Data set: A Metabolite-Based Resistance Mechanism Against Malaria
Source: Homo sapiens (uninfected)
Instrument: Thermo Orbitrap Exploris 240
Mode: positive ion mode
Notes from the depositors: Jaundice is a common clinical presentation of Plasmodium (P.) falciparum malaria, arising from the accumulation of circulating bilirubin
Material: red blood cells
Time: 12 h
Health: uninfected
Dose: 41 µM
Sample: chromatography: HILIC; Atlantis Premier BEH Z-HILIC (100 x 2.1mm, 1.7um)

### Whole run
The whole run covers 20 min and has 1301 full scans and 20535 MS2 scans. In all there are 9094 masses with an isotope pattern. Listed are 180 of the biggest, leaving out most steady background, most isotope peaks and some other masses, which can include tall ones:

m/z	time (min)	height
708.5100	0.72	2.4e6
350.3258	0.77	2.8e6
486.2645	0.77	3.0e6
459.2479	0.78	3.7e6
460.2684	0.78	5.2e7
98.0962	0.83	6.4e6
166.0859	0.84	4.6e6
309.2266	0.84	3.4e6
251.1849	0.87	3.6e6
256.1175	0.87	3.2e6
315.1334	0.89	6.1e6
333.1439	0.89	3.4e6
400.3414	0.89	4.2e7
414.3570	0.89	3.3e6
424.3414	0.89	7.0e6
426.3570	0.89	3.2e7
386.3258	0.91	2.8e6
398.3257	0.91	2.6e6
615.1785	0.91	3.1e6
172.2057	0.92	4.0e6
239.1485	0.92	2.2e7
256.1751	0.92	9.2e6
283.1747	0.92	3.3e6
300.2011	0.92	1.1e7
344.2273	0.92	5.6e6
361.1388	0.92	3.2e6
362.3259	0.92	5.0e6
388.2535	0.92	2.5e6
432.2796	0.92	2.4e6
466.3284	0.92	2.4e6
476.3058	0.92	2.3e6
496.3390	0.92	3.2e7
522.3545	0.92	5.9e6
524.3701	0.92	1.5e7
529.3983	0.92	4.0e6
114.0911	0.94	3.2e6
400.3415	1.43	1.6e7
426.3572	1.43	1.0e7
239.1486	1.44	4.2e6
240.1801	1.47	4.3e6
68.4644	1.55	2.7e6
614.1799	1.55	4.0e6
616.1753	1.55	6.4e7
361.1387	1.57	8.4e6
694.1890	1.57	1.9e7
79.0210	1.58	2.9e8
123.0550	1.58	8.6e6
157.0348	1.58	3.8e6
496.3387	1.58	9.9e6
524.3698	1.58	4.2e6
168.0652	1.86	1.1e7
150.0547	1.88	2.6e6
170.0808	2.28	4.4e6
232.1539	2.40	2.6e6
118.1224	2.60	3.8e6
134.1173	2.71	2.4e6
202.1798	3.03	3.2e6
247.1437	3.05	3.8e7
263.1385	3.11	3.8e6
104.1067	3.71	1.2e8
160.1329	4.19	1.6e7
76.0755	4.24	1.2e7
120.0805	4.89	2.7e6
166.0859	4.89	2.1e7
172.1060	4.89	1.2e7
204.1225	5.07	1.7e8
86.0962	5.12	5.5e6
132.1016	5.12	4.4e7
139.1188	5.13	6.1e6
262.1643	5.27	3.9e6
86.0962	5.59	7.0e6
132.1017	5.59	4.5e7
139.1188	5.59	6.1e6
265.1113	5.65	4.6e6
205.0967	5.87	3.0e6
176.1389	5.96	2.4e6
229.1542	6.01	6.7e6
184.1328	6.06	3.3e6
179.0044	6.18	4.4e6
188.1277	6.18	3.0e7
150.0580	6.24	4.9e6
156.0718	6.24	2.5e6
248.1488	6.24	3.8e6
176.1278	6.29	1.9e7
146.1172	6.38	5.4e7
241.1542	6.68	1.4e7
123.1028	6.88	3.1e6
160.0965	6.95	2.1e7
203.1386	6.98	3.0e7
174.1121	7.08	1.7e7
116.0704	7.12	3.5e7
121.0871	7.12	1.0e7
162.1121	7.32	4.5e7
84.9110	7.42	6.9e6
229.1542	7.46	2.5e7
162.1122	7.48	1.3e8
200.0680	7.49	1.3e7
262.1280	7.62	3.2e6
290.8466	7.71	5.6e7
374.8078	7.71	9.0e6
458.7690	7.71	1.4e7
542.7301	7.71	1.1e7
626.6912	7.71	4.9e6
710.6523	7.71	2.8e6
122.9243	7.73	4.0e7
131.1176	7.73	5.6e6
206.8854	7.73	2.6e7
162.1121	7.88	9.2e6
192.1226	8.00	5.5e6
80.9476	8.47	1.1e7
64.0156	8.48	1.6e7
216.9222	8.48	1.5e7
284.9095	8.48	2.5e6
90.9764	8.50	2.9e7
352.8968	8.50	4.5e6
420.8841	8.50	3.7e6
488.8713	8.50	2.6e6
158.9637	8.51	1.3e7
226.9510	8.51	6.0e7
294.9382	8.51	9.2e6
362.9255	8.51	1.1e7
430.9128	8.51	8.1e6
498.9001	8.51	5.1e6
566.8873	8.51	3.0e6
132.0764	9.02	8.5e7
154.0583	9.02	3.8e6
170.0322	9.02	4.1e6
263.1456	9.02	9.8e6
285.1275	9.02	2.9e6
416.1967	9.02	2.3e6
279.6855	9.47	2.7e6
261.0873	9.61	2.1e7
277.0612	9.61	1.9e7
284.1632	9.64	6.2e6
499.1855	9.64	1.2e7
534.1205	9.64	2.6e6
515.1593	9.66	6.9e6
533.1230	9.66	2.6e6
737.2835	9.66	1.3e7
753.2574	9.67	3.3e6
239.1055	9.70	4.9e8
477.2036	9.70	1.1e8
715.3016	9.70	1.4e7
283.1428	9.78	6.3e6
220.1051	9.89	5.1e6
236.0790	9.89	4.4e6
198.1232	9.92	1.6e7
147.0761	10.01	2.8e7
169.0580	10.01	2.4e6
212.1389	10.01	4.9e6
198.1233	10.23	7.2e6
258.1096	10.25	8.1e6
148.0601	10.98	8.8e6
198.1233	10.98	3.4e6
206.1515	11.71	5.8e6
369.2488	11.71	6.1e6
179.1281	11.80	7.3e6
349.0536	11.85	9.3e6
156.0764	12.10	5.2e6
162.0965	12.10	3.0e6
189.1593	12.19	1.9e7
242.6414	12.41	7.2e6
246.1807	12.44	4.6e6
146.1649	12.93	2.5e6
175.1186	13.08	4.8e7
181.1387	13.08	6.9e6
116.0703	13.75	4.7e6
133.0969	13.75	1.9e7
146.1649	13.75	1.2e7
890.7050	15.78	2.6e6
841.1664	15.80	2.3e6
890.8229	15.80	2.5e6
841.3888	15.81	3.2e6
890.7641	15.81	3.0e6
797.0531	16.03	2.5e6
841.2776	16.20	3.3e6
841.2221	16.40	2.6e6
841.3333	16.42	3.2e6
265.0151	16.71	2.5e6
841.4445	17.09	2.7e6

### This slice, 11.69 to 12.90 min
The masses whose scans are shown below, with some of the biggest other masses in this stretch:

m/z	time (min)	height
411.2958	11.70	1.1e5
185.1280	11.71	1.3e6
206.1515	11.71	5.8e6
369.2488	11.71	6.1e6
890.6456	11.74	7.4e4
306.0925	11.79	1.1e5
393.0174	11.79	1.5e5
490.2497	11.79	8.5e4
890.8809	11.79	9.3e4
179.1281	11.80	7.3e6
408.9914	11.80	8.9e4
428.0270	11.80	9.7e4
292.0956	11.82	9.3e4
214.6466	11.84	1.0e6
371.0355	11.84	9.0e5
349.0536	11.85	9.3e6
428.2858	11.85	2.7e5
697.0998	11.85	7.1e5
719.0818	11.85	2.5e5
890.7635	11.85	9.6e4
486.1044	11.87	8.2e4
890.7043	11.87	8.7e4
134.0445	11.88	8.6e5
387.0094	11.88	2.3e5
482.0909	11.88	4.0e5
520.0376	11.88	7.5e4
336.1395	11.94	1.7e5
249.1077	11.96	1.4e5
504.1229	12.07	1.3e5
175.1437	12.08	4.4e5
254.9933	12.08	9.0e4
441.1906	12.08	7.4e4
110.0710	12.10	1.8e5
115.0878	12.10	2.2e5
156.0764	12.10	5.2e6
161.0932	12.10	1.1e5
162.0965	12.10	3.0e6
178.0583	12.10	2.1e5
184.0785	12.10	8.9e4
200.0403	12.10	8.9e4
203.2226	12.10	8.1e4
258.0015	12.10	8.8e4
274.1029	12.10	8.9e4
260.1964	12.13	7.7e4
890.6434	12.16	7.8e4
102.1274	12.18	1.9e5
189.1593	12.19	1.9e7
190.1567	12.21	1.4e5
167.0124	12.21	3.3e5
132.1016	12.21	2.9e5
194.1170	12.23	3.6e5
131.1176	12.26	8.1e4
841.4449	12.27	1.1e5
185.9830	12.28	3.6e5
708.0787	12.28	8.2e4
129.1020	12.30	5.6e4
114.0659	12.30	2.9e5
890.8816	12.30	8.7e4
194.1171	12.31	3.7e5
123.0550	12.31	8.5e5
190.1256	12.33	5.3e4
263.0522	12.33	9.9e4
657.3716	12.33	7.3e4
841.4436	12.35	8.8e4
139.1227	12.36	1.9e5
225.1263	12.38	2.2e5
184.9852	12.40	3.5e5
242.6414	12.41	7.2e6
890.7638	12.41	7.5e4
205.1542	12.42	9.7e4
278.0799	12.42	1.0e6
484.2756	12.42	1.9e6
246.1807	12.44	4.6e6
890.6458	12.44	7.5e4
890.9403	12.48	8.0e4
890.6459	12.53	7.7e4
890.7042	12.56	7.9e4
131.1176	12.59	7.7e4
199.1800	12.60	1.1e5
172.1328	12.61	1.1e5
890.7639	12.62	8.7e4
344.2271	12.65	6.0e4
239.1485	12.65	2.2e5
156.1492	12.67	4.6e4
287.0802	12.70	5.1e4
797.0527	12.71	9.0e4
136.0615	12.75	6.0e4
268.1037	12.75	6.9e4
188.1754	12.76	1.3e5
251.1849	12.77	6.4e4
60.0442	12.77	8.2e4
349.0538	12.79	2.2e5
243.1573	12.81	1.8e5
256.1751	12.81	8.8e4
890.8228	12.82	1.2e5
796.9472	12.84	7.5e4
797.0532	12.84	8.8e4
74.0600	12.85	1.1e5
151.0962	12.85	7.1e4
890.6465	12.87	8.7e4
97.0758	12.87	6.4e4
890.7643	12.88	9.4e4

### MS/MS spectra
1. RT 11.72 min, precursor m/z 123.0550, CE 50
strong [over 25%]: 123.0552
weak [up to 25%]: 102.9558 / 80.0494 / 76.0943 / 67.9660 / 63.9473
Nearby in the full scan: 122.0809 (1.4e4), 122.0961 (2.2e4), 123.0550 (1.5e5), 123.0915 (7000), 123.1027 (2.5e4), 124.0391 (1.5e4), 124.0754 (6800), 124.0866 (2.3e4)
Ion C6H7N2O+, likely [M+H]+ of C6H6N2O; structure open.

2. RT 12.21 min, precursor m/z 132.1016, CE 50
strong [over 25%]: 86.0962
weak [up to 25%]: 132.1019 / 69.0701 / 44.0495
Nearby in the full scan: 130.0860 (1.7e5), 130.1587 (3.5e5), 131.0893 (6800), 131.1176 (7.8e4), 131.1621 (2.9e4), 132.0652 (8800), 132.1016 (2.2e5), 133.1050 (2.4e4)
Likely Leucine, CC(C)CC(N)C(=O)O or a close isomer (C6H13NO2, [M+H]+). Likely class: Carboxylic acids and derivatives.
Peak formulas, by exact mass: m/z 44.0495 C2H6N+ loss of C4H8O2; m/z 69.0701 C5H9+ loss of CH5NO2; m/z 86.0962 C5H12N+ loss of CH2O2; m/z 132.1019 precursor

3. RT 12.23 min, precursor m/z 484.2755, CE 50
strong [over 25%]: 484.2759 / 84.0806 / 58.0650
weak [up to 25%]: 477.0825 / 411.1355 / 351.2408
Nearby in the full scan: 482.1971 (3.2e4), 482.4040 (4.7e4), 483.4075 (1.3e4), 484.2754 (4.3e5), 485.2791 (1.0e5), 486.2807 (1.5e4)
Small ions: 84.0806 C5H10N+, 58.0650 C3H8N+. Commonly read as 84.0806 (lysine or pipecolate immonium), though other structures fit. Ranked ion formulas (unconfirmed): C21H42NO11+ 0.11.

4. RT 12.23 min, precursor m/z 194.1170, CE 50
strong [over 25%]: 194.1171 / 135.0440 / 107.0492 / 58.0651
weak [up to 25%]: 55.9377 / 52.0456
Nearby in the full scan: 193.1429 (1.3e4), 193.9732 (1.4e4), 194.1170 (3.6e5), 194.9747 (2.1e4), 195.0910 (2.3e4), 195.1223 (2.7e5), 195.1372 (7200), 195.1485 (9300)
Losses from the precursor: C3H9N to 135.0440. Small ions: 107.0492 C7H7O+, 58.0651 C3H8N+.

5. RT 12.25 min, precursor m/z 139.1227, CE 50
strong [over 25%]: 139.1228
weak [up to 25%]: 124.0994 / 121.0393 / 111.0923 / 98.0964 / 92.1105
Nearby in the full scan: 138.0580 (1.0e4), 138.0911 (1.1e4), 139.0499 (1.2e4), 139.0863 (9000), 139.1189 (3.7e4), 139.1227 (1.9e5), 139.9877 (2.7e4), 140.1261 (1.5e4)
Composition C8H15N2+; not identified further.
Peak formulas, by exact mass: m/z 98.0964 C6H12N+ loss of C2H3N; m/z 111.0923 C6H11N2+ loss of C2H4; m/z 139.1228 precursor

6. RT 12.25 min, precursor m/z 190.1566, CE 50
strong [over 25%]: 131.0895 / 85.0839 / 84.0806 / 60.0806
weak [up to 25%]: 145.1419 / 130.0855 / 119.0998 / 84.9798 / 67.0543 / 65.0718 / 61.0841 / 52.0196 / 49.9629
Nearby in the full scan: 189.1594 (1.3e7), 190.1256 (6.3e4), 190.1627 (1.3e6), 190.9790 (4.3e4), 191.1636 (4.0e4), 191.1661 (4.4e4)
Small ions: 84.0806 C5H10N+, 60.0806 C3H10N+. Commonly read as 84.0806 (lysine or pipecolate immonium), though other structures fit. The spectrum may be mixed.

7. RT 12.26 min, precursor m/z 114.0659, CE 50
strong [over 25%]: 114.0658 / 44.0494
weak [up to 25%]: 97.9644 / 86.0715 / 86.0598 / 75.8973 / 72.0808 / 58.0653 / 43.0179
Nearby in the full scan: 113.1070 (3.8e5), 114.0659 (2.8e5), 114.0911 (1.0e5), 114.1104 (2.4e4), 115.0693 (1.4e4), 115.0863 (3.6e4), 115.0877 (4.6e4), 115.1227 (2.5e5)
[M+H]+ of C4H7N3O, probably Creatinine, CN1CC(=O)NC1=N.
Structure candidates for C4H7N3O [M+H]+, most likely first: Creatinine, CN1CC(=O)NC1=N, p=0.87; other, p=0.13
Peak formulas, by exact mass: m/z 43.0179 C2H3O+ loss of C2H5N3; m/z 44.0494 C2H6N+ loss of C2H2N2O; m/z 58.0653 C3H8N+ loss of CN2O; m/z 86.0715 C3H8N3+ loss of CO; m/z 114.0658 precursor

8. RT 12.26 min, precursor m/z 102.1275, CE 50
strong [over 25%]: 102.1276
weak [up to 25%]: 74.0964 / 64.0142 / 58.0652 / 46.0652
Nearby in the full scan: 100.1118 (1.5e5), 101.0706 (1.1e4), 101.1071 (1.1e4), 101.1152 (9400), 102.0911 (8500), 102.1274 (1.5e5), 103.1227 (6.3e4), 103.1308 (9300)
[M+H]+ of C6H15N, probably Triethylamine, CCN(CC)CC. Likely class: Organonitrogen compounds.
Structure candidates for C6H15N [M+H]+, most likely first: Triethylamine, CCN(CC)CC, p=0.71; other, p=0.29
Peak formulas, by exact mass: m/z 46.0652 C2H8N+ loss of C4H8; m/z 58.0652 C3H8N+ loss of C3H8; m/z 74.0964 C4H12N+ loss of C2H4; m/z 102.1276 precursor

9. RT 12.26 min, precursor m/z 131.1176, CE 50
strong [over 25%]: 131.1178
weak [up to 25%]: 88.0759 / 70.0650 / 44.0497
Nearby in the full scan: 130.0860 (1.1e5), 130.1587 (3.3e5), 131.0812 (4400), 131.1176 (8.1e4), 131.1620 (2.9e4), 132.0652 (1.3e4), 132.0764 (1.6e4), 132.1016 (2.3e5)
Ion C6H15N2O+, likely [M+H]+ of C6H14N2O; structure open.
Structure candidates for C6H14N2O [M+H]+, most likely first: 1-Piperazineethanol, OCCN1CCNCC1, p=0.11; other, p=0.89
Peak formulas, by exact mass: m/z 44.0497 C2H6N+ loss of C4H9NO; m/z 70.0650 C4H8N+ loss of C2H7NO; m/z 88.0759 C4H10NO+ loss of C2H5N; m/z 131.1178 precursor

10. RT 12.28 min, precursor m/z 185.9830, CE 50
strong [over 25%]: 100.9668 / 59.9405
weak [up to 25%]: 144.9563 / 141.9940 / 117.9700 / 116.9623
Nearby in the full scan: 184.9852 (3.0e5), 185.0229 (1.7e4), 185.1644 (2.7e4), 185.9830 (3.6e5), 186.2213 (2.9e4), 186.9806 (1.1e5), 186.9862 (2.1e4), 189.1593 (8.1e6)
Reads as inorganic or metal-containing ion.

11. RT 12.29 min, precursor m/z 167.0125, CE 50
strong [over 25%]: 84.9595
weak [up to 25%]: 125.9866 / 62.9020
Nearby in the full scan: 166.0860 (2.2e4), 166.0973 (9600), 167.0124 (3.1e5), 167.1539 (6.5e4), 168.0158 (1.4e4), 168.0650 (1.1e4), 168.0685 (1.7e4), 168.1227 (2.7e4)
Likely calcium adduct ion: CaC5H7N2O2+. A better scan would help confirm this.

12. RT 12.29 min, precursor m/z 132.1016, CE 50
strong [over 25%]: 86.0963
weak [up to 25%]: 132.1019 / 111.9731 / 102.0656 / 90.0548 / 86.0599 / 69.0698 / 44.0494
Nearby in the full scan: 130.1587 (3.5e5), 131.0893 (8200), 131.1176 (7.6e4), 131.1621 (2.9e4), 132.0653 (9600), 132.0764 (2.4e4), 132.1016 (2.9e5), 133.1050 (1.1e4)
Likely Leucine, CC(C)CC(N)C(=O)O or a close isomer (C6H13NO2, [M+H]+).
Peak formulas, by exact mass: m/z 44.0494 C2H6N+ loss of C4H8O2; m/z 69.0698 C5H9+ loss of CH5NO2; m/z 86.0599 C4H8NO+ loss of C2H6O; m/z 86.0963 C5H12N+ loss of CH2O2; m/z 90.0548 C3H8NO2+ loss of C3H6; m/z 132.1019 precursor

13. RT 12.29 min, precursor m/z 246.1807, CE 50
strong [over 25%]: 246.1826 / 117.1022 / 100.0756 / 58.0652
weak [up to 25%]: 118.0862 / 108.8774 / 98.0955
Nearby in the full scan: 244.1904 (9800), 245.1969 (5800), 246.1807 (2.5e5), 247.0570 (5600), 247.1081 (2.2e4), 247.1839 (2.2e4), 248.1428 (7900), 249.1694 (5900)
Ranked ion formulas (unconfirmed): C11H24N3O3+ 0.85. If right, neutral C11H23N3O3, [M+H]+. If C11H24N3O3+: assigned product ions: 118.0862 C5H12NO2+, 117.1022 C5H13N2O+, 100.0756 C5H10NO+, 98.0955 C6H12N+, 58.0652 C3H8N+.

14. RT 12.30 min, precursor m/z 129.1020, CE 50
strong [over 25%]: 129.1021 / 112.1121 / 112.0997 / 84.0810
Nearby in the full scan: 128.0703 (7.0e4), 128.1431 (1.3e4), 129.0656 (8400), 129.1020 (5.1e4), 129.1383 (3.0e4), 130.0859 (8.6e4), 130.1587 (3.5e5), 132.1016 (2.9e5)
Ion C6H13N2O+, likely [M+H]+ of C6H12N2O; structure open.

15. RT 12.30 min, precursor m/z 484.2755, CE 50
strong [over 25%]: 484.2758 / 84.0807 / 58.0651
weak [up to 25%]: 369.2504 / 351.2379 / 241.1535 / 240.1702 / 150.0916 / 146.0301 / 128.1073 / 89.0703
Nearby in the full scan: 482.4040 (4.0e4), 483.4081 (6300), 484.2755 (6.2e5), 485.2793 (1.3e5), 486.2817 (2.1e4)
Small ions: 150.0916 C9H12NO+, 84.0807 C5H10N+, 58.0651 C3H8N+. Commonly read as 84.0807 (lysine or pipecolate immonium), though other structures fit.

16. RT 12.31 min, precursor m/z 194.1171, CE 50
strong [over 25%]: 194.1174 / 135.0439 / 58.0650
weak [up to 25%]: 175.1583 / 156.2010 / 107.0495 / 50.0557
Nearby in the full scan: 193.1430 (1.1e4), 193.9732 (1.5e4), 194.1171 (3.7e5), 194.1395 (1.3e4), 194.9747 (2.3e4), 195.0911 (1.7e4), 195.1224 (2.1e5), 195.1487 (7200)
Losses from the precursor: C3H9N to 135.0439. Small ions: 107.0495 C7H7O+, 58.0650 C3H8N+.

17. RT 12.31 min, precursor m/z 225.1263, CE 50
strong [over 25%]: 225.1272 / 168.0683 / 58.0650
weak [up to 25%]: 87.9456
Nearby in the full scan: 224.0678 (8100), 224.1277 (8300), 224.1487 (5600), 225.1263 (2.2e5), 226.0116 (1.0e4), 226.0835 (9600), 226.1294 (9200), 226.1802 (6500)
Ion C8H21N2O3S+, likely [M+H]+ of C8H20N2O3S; structure open.
Peak formulas, by exact mass: m/z 58.0650 C3H8N+ loss of C5H13NO3S; m/z 168.0683 C5H14NO3S+ loss of C3H7N; m/z 225.1272 precursor

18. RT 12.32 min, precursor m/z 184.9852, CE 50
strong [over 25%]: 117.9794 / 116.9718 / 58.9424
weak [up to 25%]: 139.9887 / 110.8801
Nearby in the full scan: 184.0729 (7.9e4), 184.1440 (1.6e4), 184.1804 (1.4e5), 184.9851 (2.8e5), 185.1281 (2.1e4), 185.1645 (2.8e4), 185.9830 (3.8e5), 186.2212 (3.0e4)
Reads as inorganic or metal-containing ion.

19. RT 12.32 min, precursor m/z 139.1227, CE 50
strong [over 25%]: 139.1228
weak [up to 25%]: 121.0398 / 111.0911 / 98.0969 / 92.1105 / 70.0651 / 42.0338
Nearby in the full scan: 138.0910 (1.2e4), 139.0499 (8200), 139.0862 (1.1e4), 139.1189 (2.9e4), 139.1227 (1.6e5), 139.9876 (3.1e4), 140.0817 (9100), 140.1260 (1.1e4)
Composition C8H15N2+; not identified further.
Peak formulas, by exact mass: m/z 42.0338 C2H4N+ loss of C6H11N; m/z 70.0651 C4H8N+ loss of C4H7N; m/z 98.0969 C6H12N+ loss of C2H3N; m/z 111.0911 C6H11N2+ loss of C2H4; m/z 139.1228 precursor

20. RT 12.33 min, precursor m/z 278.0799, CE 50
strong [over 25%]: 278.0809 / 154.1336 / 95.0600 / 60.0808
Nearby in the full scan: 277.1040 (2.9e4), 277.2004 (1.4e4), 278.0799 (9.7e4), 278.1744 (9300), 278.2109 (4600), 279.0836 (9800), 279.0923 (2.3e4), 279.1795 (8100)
Ion C9H16N3O5S+, likely [M]+ of C9H16N3O5S; structure open. A better scan would help confirm this.
Structure candidates, most likely first: C[N+](C)(C)C(Cc1cnc(S(=O)(=O)O)[nH]1)C(=O)[O-] as [M]+, p=0.12; C[N+](C)(C)C(Cc1cn(S(=O)(=O)O)cn1)C(=O)O as [M]+ (in silico), p=0.07; other, p=0.81
Peak formulas, by exact mass: m/z 60.0808 C3H10N+; m/z 95.0600 C5H7N2+ loss of C4H9NO5S; m/z 154.1336 C8H16N3+ loss of CO5S; m/z 278.0809 precursor

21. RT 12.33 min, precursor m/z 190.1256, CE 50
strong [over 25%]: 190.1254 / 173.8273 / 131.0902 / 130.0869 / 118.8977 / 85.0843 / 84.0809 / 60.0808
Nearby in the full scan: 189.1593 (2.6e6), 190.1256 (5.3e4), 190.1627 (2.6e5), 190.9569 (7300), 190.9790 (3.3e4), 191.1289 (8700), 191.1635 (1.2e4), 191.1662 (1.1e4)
Tentative composition C9H20NOS+. The spectrum may be mixed.

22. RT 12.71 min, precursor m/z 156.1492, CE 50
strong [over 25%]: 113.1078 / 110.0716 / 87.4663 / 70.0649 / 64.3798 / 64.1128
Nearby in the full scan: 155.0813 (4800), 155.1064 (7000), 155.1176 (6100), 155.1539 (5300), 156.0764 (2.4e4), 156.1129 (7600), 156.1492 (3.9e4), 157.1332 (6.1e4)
Ion C8H18N3+, likely [M+H]+ of C8H17N3; structure open. Some main peaks are unassigned, so the spectrum may be mixed.

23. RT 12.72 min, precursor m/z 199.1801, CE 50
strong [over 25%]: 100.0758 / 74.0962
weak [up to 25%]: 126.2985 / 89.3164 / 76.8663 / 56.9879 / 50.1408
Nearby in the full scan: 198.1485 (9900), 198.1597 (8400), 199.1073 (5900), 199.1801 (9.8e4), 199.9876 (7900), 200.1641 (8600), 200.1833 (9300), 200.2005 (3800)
Ion C11H23N2O+, likely [M+H]+ of C11H22N2O; structure open.
Structure candidates for C11H22N2O [M+H]+, most likely first: 3-cyclohexyl-1,1-diethylurea, CCN(CC)C(=O)NC1CCCCC1, p=0.44; other, p=0.56
Peak formulas, by exact mass: m/z 74.0962 C4H12N+ loss of C7H11NO; m/z 100.0758 C5H10NO+ loss of C6H13N

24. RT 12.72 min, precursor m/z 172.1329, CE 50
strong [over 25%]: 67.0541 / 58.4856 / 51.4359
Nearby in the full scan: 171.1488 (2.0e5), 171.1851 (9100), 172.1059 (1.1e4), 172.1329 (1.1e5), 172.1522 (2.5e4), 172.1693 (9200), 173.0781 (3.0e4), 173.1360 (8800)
Composition C9H18NO2+; not identified further. A better scan would help confirm this. Some main peaks are unassigned, so the spectrum may be mixed.

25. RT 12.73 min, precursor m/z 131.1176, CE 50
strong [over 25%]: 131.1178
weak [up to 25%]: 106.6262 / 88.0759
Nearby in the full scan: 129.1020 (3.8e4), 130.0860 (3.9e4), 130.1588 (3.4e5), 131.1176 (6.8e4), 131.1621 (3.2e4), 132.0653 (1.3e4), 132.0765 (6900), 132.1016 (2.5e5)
Ion C6H15N2O+, likely [M+H]+ of C6H14N2O; structure open. A better scan would help confirm this.
Structure candidates for C6H14N2O [M+H]+, most likely first: 1-Piperazineethanol, OCCN1CCNCC1, p=0.23; other, p=0.77
Peak formulas, by exact mass: m/z 88.0759 C4H10NO+ loss of C2H5N; m/z 131.1178 precursor

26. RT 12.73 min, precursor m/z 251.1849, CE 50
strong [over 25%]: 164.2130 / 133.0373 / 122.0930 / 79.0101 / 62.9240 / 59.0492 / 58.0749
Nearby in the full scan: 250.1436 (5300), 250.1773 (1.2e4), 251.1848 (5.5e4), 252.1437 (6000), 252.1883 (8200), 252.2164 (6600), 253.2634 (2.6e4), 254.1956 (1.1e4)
Composition C12H27O5+; not identified further. A better scan would help confirm this. Some main peaks are unassigned, so the spectrum may be mixed.

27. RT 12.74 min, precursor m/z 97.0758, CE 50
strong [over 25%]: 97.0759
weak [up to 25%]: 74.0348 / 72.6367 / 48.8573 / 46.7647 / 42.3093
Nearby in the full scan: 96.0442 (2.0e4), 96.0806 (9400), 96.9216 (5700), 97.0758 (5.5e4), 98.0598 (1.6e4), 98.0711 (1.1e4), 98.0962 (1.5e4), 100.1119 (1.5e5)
Composition C5H9N2+; not identified further. A better scan would help confirm this.

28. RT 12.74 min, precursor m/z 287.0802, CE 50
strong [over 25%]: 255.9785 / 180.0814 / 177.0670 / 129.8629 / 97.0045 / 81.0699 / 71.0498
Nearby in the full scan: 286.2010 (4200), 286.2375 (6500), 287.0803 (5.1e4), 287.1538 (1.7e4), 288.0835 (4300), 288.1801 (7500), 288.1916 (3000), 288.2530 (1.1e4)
Ion C9H21O6P2+, likely [M+H]+ of C9H20O6P2; structure open.
Structure candidates for C9H20O6P2 [M+H]+, most likely first: CCC1(COP(C)(=O)OC)COP(C)(=O)OC1, p=0.30; other, p=0.70
Peak formulas, by exact mass: m/z 71.0498 C4H7O+; m/z 81.0699 C6H9+; m/z 97.0045 CH6O3P+ loss of C8H15O3P; m/z 177.0670 C7H14O3P+ loss of C2H7O3P

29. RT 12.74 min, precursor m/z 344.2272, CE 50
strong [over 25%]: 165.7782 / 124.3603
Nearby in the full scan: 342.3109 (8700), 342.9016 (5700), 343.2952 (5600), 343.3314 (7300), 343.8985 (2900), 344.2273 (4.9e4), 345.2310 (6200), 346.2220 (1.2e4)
Tentative composition C14H34NO8+. A better scan would help confirm this. Some main peaks are unassigned, so the spectrum may be mixed.

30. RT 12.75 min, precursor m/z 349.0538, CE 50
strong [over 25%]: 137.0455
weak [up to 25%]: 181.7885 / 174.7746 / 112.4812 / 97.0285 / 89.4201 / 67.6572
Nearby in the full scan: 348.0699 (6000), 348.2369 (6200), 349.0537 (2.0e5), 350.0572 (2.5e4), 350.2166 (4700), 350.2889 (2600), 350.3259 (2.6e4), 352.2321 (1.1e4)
[M+H]+ of C10H13N4O8P; best candidate, uncertain: Inosine-5'-monophosphate, O=c1nc[nH]c2c1ncn2C1OC(COP(=O)(O)O)C(O)C1O.
Structure candidates for C10H13N4O8P [M+H]+, most likely first: Inosine-5'-monophosphate, O=c1nc[nH]c2c1ncn2C1OC(COP(=O)(O)O)C(O)C1O, p=0.51; O=P(O)(O)OCC1OC(n2cnc3nc(O)ncc32)C(O)C1O, p=0.08; Inosine 2'-phosphate, O=c1nc[nH]c2c1ncn2C1OC(CO)C(O)C1OP(=O)(O)O, p=0.05; inosine 3'-monophosphate, O=P(O)(O)OC1C(CO)OC(n2cnc3c(O)ncnc32)C1O, p=0.05; other, p=0.31
Peak formulas, by exact mass: m/z 97.0285 C5H5O2+; m/z 137.0455 C5H5N4O+

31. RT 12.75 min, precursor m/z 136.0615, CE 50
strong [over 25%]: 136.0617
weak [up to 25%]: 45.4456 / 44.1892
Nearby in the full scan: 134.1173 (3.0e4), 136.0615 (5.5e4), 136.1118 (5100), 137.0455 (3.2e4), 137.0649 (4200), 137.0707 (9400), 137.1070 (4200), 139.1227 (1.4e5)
Composition C5H6N5+; not identified further. A better scan would help confirm this.

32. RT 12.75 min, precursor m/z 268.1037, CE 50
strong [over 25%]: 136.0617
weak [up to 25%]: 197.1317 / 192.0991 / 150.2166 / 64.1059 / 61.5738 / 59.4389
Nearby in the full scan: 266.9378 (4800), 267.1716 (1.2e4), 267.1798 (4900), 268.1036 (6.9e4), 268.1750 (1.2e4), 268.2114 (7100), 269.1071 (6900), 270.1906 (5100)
Composition C10H14N5O4+; not identified further.
Structure candidates for C10H13N5O4 [M+H]+, most likely first: 2-(hydroxymethyl)-5-(2-imino-1H-purin-9-yl)oxolane-3,4-diol, N=c1nc2c(c[nH]1)ncn2C1OC(CO)C(O)C1O, p=0.15; 2-(6-aminopurin-9-yl)oxane-3,4,5-triol, Nc1ncnc2c1ncn2C1OCC(O)C(O)C1O, p=0.06; Adenosine, Nc1ncnc2c1ncn2C1OC(CO)C(O)C1O, p=0.05; other, p=0.74
Peak formulas, by exact mass: m/z 136.0617 C5H6N5+ loss of C5H8O4

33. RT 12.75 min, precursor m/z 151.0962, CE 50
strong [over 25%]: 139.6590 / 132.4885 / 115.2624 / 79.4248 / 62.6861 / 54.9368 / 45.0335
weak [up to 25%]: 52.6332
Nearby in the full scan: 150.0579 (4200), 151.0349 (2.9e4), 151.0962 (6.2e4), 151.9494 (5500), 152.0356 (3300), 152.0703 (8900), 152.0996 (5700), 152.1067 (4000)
Composition C6H15O4+; not identified further. A better scan would help confirm this. Some main peaks are unassigned, so the spectrum may be mixed.

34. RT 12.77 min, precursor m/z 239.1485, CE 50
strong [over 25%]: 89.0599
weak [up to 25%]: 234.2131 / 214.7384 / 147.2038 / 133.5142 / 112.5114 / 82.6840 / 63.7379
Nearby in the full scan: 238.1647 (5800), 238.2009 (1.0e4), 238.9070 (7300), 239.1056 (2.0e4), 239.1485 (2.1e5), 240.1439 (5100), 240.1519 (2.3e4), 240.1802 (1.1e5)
Composition C10H23O6+; not identified further. A better scan would help confirm this. Some main peaks are unassigned, so the spectrum may be mixed.

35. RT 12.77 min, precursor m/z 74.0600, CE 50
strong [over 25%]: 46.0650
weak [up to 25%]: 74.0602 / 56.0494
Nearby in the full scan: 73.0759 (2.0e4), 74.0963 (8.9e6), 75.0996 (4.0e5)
[M+H]+ of C3H7NO; best candidate, uncertain: Dimethylformamide, CN(C)C=O. The spectrum may be mixed.
Structure candidates for C3H7NO [M+H]+, most likely first: Dimethylformamide, CN(C)C=O, p=0.53; N-Methylacetamide, CNC(C)=O, p=0.13; Aminoacetone, CC(=O)CN, p=0.04; Propanamide, CCC(N)=O, p=0.03; other, p=0.27
Peak formulas, by exact mass: m/z 46.0650 C2H8N+ loss of CO; m/z 56.0494 C3H6N+ loss of H2O; m/z 74.0602 precursor

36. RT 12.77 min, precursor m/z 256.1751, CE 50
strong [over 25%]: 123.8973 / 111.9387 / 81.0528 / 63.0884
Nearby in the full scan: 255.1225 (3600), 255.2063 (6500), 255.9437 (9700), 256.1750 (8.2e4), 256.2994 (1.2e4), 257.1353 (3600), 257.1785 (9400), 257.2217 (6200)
Composition C10H26NO6+; not identified further. This ion alone may not settle the call. Some main peaks are unassigned, so the spectrum may be mixed.

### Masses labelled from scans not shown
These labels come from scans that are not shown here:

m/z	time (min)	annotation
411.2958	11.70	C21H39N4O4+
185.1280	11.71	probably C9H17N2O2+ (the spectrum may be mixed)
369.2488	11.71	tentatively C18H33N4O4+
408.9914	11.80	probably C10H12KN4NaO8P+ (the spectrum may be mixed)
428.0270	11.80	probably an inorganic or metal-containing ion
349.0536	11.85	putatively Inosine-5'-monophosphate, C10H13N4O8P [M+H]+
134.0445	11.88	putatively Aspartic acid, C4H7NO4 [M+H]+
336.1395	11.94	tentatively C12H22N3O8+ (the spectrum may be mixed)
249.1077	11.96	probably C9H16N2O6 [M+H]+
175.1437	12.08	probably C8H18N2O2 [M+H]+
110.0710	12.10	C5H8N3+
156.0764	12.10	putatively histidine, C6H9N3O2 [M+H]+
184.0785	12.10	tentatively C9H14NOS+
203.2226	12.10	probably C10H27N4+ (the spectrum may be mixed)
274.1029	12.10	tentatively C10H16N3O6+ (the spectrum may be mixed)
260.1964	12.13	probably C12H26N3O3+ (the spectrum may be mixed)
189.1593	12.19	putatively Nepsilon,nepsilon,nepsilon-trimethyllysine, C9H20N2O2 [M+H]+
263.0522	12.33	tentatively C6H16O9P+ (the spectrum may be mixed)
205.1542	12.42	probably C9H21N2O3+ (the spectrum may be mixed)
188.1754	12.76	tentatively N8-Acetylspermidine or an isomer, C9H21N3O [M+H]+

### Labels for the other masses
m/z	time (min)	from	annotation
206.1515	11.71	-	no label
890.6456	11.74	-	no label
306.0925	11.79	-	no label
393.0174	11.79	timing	probably [M+2Na-H]+ of the molecule that gives 349.0536 (putatively Inosine-5'-monophosphate)
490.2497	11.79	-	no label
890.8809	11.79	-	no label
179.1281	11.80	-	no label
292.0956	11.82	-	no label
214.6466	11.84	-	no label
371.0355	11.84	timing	probably [M+Na]+ of the molecule that gives 349.0536 (putatively Inosine-5'-monophosphate)
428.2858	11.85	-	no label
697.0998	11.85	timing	probably [2M+H]+ of the molecule that gives 349.0536 (putatively Inosine-5'-monophosphate)
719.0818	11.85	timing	probably [2M+Na]+ of the molecule that gives 349.0536 (putatively Inosine-5'-monophosphate)
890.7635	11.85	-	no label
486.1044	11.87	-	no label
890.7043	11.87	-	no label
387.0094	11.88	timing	probably [M+K]+ of the molecule that gives 349.0536 (putatively Inosine-5'-monophosphate)
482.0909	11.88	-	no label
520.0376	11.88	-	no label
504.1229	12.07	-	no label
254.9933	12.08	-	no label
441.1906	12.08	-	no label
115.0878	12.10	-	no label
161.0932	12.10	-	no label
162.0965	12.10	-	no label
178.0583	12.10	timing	probably [M+Na]+ of the molecule that gives 156.0764 (putatively histidine)
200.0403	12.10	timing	probably [M+2Na-H]+ of the molecule that gives 156.0764 (putatively histidine)
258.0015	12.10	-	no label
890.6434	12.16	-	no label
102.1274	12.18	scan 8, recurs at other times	likely Triethylamine, C6H15N [M+H]+, usually a lab contaminant (perhaps background, or a peak's tail)
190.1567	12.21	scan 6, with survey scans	probably an isotope peak of 189.1593
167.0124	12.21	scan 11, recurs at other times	probably a calcium adduct ion (perhaps background, or a peak's tail)
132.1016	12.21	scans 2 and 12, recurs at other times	likely Leucine or an isomer, C6H13NO2 [M+H]+ (perhaps background, or a peak's tail)
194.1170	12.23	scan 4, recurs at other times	no label (perhaps background, or a peak's tail)
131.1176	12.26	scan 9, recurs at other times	probably C6H14N2O [M+H]+ (perhaps background, or a peak's tail)
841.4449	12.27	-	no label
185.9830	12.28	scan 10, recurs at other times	probably an inorganic or metal-containing ion (perhaps background, or a peak's tail)
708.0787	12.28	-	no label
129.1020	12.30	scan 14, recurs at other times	probably C6H12N2O [M+H]+ (perhaps background, or a peak's tail)
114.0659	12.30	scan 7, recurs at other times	likely Creatinine, C4H7N3O [M+H]+ (perhaps background, or a peak's tail)
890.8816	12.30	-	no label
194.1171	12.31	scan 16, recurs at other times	no label (perhaps background, or a peak's tail)
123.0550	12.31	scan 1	probably C6H6N2O [M+H]+
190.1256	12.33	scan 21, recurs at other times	tentatively C9H20NOS+ (the spectrum may be mixed) (perhaps background, or a peak's tail)
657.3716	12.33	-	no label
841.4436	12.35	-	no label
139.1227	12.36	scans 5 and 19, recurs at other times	C8H15N2+ (perhaps background, or a peak's tail)
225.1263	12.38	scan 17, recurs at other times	probably C8H20N2O3S [M+H]+ (perhaps background, or a peak's tail)
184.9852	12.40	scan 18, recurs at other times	probably an inorganic or metal-containing ion (perhaps background, or a peak's tail)
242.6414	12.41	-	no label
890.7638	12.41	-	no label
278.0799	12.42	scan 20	probably C9H16N3O5S [M]+
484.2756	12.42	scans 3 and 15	no label
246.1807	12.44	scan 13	no label
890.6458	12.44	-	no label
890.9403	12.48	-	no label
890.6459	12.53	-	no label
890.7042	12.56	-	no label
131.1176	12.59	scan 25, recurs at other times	probably C6H14N2O [M+H]+ (perhaps background, or a peak's tail)
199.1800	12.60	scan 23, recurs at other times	probably C11H22N2O [M+H]+ (perhaps background, or a peak's tail)
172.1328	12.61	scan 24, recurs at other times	probably C9H18NO2+ (the spectrum may be mixed) (perhaps background, or a peak's tail)
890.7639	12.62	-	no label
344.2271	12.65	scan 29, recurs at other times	tentatively C14H34NO8+ (the spectrum may be mixed) (perhaps background, or a peak's tail)
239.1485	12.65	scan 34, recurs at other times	probably C10H23O6+ (the spectrum may be mixed) (perhaps background, or a peak's tail)
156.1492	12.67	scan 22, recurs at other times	probably C8H17N3 [M+H]+ (the spectrum may be mixed) (perhaps background, or a peak's tail)
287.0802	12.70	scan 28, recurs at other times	probably C9H20O6P2 [M+H]+ (perhaps background, or a peak's tail)
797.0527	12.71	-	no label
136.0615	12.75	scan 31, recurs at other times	probably C5H6N5+ (perhaps background, or a peak's tail)
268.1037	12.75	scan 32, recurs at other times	C10H14N5O4+ (perhaps background, or a peak's tail)
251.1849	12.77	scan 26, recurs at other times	probably C12H27O5+ (the spectrum may be mixed) (perhaps background, or a peak's tail)
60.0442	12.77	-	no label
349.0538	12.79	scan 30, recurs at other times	tentatively Inosine-5'-monophosphate, C10H13N4O8P [M+H]+ (perhaps background, or a peak's tail)
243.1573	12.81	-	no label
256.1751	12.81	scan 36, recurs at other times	probably C10H26NO6+ (the spectrum may be mixed) (perhaps background, or a peak's tail)
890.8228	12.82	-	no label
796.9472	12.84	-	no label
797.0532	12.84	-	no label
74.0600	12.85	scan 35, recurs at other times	tentatively Dimethylformamide, C3H7NO [M+H]+ (the spectrum may be mixed), usually a lab contaminant (perhaps background, or a peak's tail)
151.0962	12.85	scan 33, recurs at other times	probably C6H15O4+ (the spectrum may be mixed) (perhaps background, or a peak's tail)
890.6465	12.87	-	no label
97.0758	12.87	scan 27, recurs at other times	probably C5H9N2+ (perhaps background, or a peak's tail)
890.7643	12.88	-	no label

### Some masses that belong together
- At 11.85 min, 6 masses probably come from one molecule, putatively Inosine-5'-monophosphate (C10H13N4O8P): 349.0536 [M+H]+, 371.0355 [M+Na]+, 387.0094 [M+K]+, 393.0174 [M+2Na-H]+, 697.0998 [2M+H]+ and 719.0818 [2M+Na]+.
- At 12.10 min, 3 masses probably come from one molecule, putatively histidine (C6H9N3O2): 156.0764 [M+H]+, 178.0583 [M+Na]+ and 200.0403 [M+2Na-H]+.